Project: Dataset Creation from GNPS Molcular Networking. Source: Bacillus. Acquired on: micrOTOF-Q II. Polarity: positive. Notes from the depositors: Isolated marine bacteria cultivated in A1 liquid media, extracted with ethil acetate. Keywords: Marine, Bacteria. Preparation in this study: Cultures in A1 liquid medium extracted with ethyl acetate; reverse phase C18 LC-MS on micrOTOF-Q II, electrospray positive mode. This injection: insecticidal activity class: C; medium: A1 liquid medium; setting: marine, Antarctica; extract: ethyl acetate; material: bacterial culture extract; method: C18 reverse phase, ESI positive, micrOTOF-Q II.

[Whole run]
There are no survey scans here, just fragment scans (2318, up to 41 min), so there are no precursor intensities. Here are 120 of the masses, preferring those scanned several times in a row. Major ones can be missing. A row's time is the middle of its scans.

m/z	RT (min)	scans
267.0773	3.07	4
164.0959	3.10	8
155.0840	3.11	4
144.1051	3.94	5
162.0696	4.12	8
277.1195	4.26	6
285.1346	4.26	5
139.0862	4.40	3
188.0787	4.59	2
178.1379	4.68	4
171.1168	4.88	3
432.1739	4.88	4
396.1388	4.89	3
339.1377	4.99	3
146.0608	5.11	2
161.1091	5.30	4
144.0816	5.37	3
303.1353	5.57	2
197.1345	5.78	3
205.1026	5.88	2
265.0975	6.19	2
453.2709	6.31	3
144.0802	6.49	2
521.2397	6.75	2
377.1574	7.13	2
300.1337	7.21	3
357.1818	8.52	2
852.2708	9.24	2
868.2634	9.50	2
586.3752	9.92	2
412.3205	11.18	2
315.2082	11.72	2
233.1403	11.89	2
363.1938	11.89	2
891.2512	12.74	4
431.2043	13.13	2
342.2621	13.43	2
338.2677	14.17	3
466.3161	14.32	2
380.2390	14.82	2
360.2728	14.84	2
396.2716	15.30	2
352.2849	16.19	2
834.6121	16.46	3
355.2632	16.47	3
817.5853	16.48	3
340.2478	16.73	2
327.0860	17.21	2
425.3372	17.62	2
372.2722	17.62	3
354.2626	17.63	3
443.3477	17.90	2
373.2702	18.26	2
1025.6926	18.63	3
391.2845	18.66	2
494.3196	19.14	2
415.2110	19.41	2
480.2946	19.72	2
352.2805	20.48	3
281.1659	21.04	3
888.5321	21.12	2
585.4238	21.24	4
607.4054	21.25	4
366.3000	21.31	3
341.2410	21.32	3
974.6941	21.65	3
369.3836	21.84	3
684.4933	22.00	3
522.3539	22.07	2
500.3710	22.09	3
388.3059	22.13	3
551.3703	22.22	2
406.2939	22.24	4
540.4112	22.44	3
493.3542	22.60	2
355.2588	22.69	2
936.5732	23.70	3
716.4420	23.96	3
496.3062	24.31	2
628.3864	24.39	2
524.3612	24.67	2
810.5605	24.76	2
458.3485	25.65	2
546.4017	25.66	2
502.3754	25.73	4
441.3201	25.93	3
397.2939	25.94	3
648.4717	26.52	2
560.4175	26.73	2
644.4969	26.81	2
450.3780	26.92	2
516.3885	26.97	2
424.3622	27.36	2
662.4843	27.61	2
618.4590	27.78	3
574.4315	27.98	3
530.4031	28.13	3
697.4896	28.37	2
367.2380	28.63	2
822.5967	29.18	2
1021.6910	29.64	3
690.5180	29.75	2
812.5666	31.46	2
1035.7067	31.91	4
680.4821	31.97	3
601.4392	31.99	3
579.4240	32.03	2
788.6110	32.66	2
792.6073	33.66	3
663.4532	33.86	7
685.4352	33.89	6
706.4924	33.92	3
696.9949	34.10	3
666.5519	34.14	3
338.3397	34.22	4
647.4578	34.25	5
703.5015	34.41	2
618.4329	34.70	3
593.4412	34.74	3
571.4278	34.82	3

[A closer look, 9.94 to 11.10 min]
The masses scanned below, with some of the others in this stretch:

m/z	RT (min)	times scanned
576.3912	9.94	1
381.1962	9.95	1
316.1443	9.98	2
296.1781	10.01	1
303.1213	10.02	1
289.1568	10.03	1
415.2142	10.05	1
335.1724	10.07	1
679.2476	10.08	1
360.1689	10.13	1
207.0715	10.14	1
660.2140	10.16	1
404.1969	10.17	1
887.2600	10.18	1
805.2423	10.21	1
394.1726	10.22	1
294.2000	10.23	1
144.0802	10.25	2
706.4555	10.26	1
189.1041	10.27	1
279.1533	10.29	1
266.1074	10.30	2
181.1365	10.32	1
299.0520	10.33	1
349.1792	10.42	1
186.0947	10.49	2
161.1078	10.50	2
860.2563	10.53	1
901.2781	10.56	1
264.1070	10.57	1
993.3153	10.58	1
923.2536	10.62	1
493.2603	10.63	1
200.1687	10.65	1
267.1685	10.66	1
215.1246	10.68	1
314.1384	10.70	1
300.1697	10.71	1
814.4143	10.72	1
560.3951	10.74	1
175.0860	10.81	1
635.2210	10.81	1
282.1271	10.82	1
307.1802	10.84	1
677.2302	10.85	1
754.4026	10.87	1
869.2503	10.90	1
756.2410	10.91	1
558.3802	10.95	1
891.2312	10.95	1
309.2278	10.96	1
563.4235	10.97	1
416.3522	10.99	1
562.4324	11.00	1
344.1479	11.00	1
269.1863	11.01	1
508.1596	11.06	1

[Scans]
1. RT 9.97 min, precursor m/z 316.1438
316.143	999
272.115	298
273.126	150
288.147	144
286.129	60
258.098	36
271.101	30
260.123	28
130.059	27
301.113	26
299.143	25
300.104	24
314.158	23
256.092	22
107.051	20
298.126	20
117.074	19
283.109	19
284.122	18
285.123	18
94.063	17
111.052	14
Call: Ion formula probably C20H18N3O+. Confidence 0.62.
Peak assignments:
94.063 C6H8N+
272.115 C18H14N3+ loss of C2H4O
286.129 C19H16N3+ loss of CH2O
288.147 C19H18N3+ loss of CO
316.143 C20H18N3O+ precursor

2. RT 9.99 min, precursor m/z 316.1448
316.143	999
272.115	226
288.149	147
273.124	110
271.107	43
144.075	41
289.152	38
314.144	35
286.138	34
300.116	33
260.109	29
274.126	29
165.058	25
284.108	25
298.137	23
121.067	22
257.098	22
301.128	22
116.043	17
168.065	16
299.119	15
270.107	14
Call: Ion formula probably C20H18N3O+. Confidence 0.61.
Peak assignments:
272.115 C18H14N3+ loss of C2H4O
288.149 C19H18N3+ loss of CO
299.119 C20H15N2O+ loss of NH3
316.143 C20H18N3O+ precursor

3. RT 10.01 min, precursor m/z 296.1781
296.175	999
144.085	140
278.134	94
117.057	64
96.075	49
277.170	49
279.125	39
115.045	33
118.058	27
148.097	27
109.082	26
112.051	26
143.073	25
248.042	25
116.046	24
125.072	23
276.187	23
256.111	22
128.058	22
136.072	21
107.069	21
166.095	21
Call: Fragments with one fitting formula: 125.072 C6H9N2O+, 107.069 C4H11O3+. No confident formula. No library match.

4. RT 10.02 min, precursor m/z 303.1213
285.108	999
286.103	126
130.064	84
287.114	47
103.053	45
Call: Mass differences fit H2O to 285.108. Tentative formulas, best first: C11H20N4O4P+ 0.12. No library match.

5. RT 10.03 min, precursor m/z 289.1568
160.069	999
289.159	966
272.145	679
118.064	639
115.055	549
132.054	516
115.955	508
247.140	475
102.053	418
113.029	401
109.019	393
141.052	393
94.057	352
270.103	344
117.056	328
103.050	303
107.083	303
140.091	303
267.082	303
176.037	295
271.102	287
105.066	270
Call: Fragments with one fitting formula: 140.091 C5H10N5+, 102.053 C4H8NO2+. No confident formula. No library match.

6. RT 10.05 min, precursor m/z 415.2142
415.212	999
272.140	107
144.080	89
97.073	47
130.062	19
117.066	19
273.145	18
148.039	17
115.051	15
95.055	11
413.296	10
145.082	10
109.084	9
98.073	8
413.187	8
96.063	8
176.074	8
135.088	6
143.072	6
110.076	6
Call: Ion formula probably C25H27N4O2+. Confidence 0.61.
Peak assignments:
115.051 C4H7N2O2+
117.066 C4H9N2O2+
130.062 C4H8N3O2+
144.080 C10H10N+
148.039 C8H6NO2+
415.212 C25H27N4O2+ precursor

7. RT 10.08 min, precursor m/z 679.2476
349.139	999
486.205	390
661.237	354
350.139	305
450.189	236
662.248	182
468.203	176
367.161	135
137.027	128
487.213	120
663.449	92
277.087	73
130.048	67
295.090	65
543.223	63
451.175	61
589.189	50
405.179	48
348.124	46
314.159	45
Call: Mass differences fit H2O to 661.237. Tentative formulas, best first: C35H39N2O12+ 0.11. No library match.

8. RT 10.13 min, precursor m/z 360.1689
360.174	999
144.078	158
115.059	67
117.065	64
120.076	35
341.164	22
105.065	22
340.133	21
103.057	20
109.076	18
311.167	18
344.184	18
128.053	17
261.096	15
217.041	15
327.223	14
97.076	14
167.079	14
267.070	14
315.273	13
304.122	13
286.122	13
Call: Fragments with one fitting formula: 97.076 C5H9N2+. No confident formula. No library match.

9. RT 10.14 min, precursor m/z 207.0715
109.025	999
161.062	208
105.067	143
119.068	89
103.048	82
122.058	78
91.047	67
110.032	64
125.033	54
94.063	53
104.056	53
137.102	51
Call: Fragments with one fitting formula: 103.048 C3H7N2O2+. Tentative formulas, best first: C5H11N4O5+ 0.09. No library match.

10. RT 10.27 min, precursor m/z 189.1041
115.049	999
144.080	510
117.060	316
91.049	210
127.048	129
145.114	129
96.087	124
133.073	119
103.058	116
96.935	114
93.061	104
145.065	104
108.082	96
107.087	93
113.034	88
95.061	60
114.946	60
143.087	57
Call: Mass differences fit CO2 to 145.114. Fragments with one fitting formula: 108.082 C7H10N+, 107.087 C8H11+, 95.061 C5H7N2+. No confident formula. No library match.

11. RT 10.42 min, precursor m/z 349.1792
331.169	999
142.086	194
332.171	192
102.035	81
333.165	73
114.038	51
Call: Ion formula probably C15H29N2O5S+. Confidence 0.51.
Peak assignments:
114.038 C5H8NS+
142.086 C7H12NO2+
331.169 C15H27N2O4S+ loss of H2O

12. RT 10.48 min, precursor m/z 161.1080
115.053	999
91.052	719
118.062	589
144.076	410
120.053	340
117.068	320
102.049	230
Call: Likely formula C10H12N2 ([M+H]+, ion C10H13N2+). Confidence 0.99.
Peak assignments:
91.052 C7H7+ loss of C3H6N2
115.053 C9H7+ loss of CH6N2
117.068 C9H9+ loss of CH4N2

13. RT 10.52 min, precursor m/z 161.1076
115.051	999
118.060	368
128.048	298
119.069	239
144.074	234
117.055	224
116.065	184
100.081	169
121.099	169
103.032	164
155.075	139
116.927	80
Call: Ion formula C10H13N2+; adduct and structure open. A better scan would help confirm this. Some main peaks are unassigned, so the spectrum may be mixed.

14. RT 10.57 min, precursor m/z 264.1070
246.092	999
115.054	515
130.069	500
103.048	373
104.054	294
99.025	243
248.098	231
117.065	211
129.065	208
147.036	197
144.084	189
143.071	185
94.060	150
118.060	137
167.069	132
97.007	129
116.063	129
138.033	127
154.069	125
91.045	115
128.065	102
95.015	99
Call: Tentative formulas, best first: C14H18NO2S+ 0.11. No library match.

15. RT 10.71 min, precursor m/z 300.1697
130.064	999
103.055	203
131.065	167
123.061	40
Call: Ion formula probably C17H22N3O2+. Confidence 0.61. Class: Indoles and derivatives.
Peak assignments:
103.055 C8H7+ loss of C9H15N3O2
130.064 C9H8N+ loss of C8H14N2O2

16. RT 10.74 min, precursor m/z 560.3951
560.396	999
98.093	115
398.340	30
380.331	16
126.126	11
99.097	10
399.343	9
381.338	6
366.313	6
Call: Ion formula probably C33H54NO6+.

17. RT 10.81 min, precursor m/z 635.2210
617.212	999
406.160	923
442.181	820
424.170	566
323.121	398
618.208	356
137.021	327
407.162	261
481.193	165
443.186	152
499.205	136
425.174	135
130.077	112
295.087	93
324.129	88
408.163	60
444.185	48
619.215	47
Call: Mass differences fit H2O to 617.212. Tentative formulas, best first: C28H35N4O13+ 0.24. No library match.

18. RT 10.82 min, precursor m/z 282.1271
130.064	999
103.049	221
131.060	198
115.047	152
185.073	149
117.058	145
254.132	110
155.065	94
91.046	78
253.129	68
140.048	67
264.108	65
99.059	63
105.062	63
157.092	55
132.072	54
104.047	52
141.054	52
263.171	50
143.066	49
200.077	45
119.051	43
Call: Ion formula probably C16H16N3O2+. A better scan would help confirm this. Confidence 0.56.
Peak assignments:
103.049 C3H7N2O2+ loss of C13H9N
130.064 C9H8N+ loss of C7H8N2O2
131.060 C8H7N2+ loss of C8H9NO2
140.048 C10H6N+ loss of C6H10N2O2

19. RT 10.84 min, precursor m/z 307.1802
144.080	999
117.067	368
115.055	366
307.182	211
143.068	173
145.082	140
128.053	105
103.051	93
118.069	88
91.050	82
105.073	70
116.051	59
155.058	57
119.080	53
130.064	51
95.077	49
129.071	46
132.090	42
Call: Ion formula probably C20H23N2O+. Confidence 0.67.
Peak assignments:
115.055 C9H7+ loss of C11H16N2O
116.051 C8H6N+ loss of C12H17NO
129.071 C10H9+ loss of C10H14N2O
130.064 C9H8N+ loss of C11H15NO
144.080 C10H10N+ loss of C10H13NO
307.182 C20H23N2O+ precursor

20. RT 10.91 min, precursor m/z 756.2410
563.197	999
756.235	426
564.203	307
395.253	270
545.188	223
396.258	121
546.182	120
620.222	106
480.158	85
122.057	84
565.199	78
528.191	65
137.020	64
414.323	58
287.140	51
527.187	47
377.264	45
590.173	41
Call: No confident formula. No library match.

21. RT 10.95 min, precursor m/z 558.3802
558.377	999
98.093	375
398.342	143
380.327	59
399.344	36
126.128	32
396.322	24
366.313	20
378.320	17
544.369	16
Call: Likely formula C33H51NO6 ([M+H]+, ion C33H52NO6+).

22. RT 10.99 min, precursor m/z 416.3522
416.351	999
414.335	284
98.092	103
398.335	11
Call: Ion formula C27H46NO2+; adduct and structure open.

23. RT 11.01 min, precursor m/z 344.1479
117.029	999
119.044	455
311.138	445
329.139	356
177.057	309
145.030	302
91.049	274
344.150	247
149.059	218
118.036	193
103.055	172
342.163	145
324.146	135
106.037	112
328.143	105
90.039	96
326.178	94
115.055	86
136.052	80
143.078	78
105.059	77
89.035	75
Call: Ion formula probably C19H22NO5+. Some main peaks are unassigned, so the spectrum may be mixed.

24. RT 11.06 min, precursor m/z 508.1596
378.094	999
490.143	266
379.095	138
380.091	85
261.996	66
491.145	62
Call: Mass differences fit H2O to 490.143. Tentative formulas, best first: C22H26N3O11+ 0.10. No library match.

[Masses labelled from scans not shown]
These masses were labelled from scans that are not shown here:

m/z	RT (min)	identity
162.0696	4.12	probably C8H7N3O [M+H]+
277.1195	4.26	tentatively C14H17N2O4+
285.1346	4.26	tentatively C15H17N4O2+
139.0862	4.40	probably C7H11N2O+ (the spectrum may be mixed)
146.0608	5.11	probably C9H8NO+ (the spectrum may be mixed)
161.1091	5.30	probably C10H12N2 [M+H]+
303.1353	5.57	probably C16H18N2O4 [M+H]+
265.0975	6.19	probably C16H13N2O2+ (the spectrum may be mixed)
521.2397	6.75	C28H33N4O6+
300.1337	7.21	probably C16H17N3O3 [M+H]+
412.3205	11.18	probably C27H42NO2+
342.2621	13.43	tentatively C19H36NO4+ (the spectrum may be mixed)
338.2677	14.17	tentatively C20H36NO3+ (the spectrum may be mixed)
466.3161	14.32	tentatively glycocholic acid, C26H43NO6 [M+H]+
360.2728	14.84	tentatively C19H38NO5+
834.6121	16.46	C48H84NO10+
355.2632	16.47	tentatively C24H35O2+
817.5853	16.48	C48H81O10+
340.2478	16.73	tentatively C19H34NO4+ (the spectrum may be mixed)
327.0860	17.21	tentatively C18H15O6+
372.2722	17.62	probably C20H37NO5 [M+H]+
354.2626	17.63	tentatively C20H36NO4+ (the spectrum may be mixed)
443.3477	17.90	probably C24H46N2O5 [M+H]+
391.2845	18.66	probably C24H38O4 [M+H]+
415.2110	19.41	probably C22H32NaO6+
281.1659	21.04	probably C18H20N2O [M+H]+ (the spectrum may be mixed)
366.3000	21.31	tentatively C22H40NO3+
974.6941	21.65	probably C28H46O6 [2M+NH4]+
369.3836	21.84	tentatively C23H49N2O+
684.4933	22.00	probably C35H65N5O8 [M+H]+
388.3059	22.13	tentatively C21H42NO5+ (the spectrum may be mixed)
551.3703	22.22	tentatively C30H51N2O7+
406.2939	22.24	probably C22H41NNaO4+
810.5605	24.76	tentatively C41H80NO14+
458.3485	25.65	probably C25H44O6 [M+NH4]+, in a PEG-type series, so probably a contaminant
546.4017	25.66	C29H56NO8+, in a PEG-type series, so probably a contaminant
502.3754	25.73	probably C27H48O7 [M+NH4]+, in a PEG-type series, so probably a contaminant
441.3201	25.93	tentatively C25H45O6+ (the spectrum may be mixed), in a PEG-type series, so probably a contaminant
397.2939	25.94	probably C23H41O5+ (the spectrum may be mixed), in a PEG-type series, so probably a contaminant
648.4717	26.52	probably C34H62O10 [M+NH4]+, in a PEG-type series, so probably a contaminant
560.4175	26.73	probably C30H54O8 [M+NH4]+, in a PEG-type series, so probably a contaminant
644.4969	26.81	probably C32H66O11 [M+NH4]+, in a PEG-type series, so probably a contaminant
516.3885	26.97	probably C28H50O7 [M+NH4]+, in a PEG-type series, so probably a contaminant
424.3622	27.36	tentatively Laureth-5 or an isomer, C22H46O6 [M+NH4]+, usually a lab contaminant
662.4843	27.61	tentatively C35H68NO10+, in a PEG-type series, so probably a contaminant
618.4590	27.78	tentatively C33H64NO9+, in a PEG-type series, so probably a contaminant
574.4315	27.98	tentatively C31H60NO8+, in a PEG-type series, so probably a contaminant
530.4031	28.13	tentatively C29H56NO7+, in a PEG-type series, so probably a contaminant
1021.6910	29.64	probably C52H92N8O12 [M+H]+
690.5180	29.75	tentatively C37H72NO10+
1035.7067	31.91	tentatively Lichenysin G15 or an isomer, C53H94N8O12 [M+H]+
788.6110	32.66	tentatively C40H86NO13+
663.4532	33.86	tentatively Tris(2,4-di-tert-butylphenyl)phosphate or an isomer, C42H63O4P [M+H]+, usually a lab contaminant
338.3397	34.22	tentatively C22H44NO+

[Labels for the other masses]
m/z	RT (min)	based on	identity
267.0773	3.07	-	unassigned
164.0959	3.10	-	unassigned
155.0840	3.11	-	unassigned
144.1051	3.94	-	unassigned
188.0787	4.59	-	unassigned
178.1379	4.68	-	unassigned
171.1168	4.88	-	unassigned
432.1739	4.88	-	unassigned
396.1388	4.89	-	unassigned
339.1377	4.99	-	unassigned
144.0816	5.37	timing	probably [M+H-NH3]+ of the molecule that gives 161.1091 (C10H12N2)
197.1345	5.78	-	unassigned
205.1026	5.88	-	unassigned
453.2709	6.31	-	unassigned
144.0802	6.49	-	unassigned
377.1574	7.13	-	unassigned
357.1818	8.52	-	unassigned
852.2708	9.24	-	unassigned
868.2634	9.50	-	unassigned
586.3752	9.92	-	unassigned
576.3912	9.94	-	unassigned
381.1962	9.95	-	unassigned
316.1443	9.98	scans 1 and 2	tentatively C20H18N3O+
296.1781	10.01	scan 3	unassigned
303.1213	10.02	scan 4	unassigned
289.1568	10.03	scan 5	unassigned
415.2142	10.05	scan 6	tentatively C25H27N4O2+
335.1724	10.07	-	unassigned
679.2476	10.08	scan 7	unassigned
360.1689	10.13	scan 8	unassigned
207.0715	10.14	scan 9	unassigned
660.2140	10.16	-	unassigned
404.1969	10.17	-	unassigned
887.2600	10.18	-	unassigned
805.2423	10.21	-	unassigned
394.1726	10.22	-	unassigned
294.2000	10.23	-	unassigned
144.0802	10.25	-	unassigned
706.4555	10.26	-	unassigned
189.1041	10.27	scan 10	unassigned
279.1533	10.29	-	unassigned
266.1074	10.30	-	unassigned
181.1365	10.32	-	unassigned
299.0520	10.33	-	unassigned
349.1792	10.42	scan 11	tentatively C15H29N2O5S+
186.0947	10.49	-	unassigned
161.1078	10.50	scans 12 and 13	probably C10H12N2 [M+H]+
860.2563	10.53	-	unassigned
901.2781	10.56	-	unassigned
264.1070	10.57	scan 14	unassigned
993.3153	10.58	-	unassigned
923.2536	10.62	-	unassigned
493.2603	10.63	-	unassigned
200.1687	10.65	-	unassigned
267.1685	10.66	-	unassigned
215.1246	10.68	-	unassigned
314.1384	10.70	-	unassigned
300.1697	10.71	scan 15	tentatively C17H22N3O2+
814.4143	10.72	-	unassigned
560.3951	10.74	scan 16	tentatively C33H54NO6+
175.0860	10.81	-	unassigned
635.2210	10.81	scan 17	unassigned
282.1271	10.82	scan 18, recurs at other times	tentatively C16H16N3O2+ (perhaps background, or a peak's tail)
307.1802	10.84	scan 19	tentatively C20H23N2O+
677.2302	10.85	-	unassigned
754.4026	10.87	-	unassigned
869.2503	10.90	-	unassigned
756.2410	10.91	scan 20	unassigned
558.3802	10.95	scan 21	probably C33H51NO6 [M+H]+
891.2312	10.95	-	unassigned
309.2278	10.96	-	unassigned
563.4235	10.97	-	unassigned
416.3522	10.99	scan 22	probably C27H46NO2+
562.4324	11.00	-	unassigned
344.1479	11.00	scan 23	tentatively C19H22NO5+ (the spectrum may be mixed)
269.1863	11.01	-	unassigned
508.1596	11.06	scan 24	unassigned
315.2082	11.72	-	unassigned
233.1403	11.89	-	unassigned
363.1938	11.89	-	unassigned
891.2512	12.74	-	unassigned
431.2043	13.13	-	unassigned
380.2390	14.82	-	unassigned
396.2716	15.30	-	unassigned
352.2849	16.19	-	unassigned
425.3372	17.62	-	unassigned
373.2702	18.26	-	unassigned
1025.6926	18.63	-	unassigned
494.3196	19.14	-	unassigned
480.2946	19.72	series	likely an ethoxylated polymer, in a series with steps of C2H4O
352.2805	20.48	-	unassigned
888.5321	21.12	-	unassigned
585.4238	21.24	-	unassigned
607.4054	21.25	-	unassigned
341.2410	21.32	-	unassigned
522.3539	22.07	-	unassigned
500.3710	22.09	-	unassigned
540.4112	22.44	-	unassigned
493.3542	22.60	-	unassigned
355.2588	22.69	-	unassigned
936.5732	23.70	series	likely an ethoxylated polymer, in a series with steps of C2H4O
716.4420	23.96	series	likely an ethoxylated polymer, in a series with steps of C2H4O
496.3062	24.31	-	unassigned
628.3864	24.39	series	likely an ethoxylated polymer, in a series with steps of C2H4O
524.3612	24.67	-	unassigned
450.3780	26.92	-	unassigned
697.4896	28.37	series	likely an ethoxylated polymer, in a series with steps of C2H4O
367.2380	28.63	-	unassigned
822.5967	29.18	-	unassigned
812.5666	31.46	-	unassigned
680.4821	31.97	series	likely an ethoxylated polymer, in a series with steps of C2H4O
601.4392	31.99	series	likely an ethoxylated polymer, in a series with steps of C2H4O
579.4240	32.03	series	likely an ethoxylated polymer, in a series with steps of C2H4O
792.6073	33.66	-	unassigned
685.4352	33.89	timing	probably [M+Na]+ of the molecule that gives 663.4532 (tentatively Tris(2,4-di-tert-butylphenyl)phosphate or an isomer), usually a lab contaminant
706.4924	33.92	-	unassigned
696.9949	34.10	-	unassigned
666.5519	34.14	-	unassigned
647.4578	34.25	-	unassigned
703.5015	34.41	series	likely an ethoxylated polymer, in a series with steps of C2H4O
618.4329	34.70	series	likely an ethoxylated polymer, in a series with steps of C2H4O
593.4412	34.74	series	likely an ethoxylated polymer, in a series with steps of C2H4O
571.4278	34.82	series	likely an ethoxylated polymer, in a series with steps of C2H4O

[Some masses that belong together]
- At 5.30 min, 2 masses probably come from one molecule, C10H12N2: 161.1091 [M+H]+ and 144.0816 [M+H-NH3]+.
- At 33.86 min, 2 masses probably come from one molecule, tentatively Tris(2,4-di-tert-butylphenyl)phosphate or an isomer (C42H63O4P), usually a lab contaminant: 663.4532 [M+H]+ and 685.4352 [M+Na]+.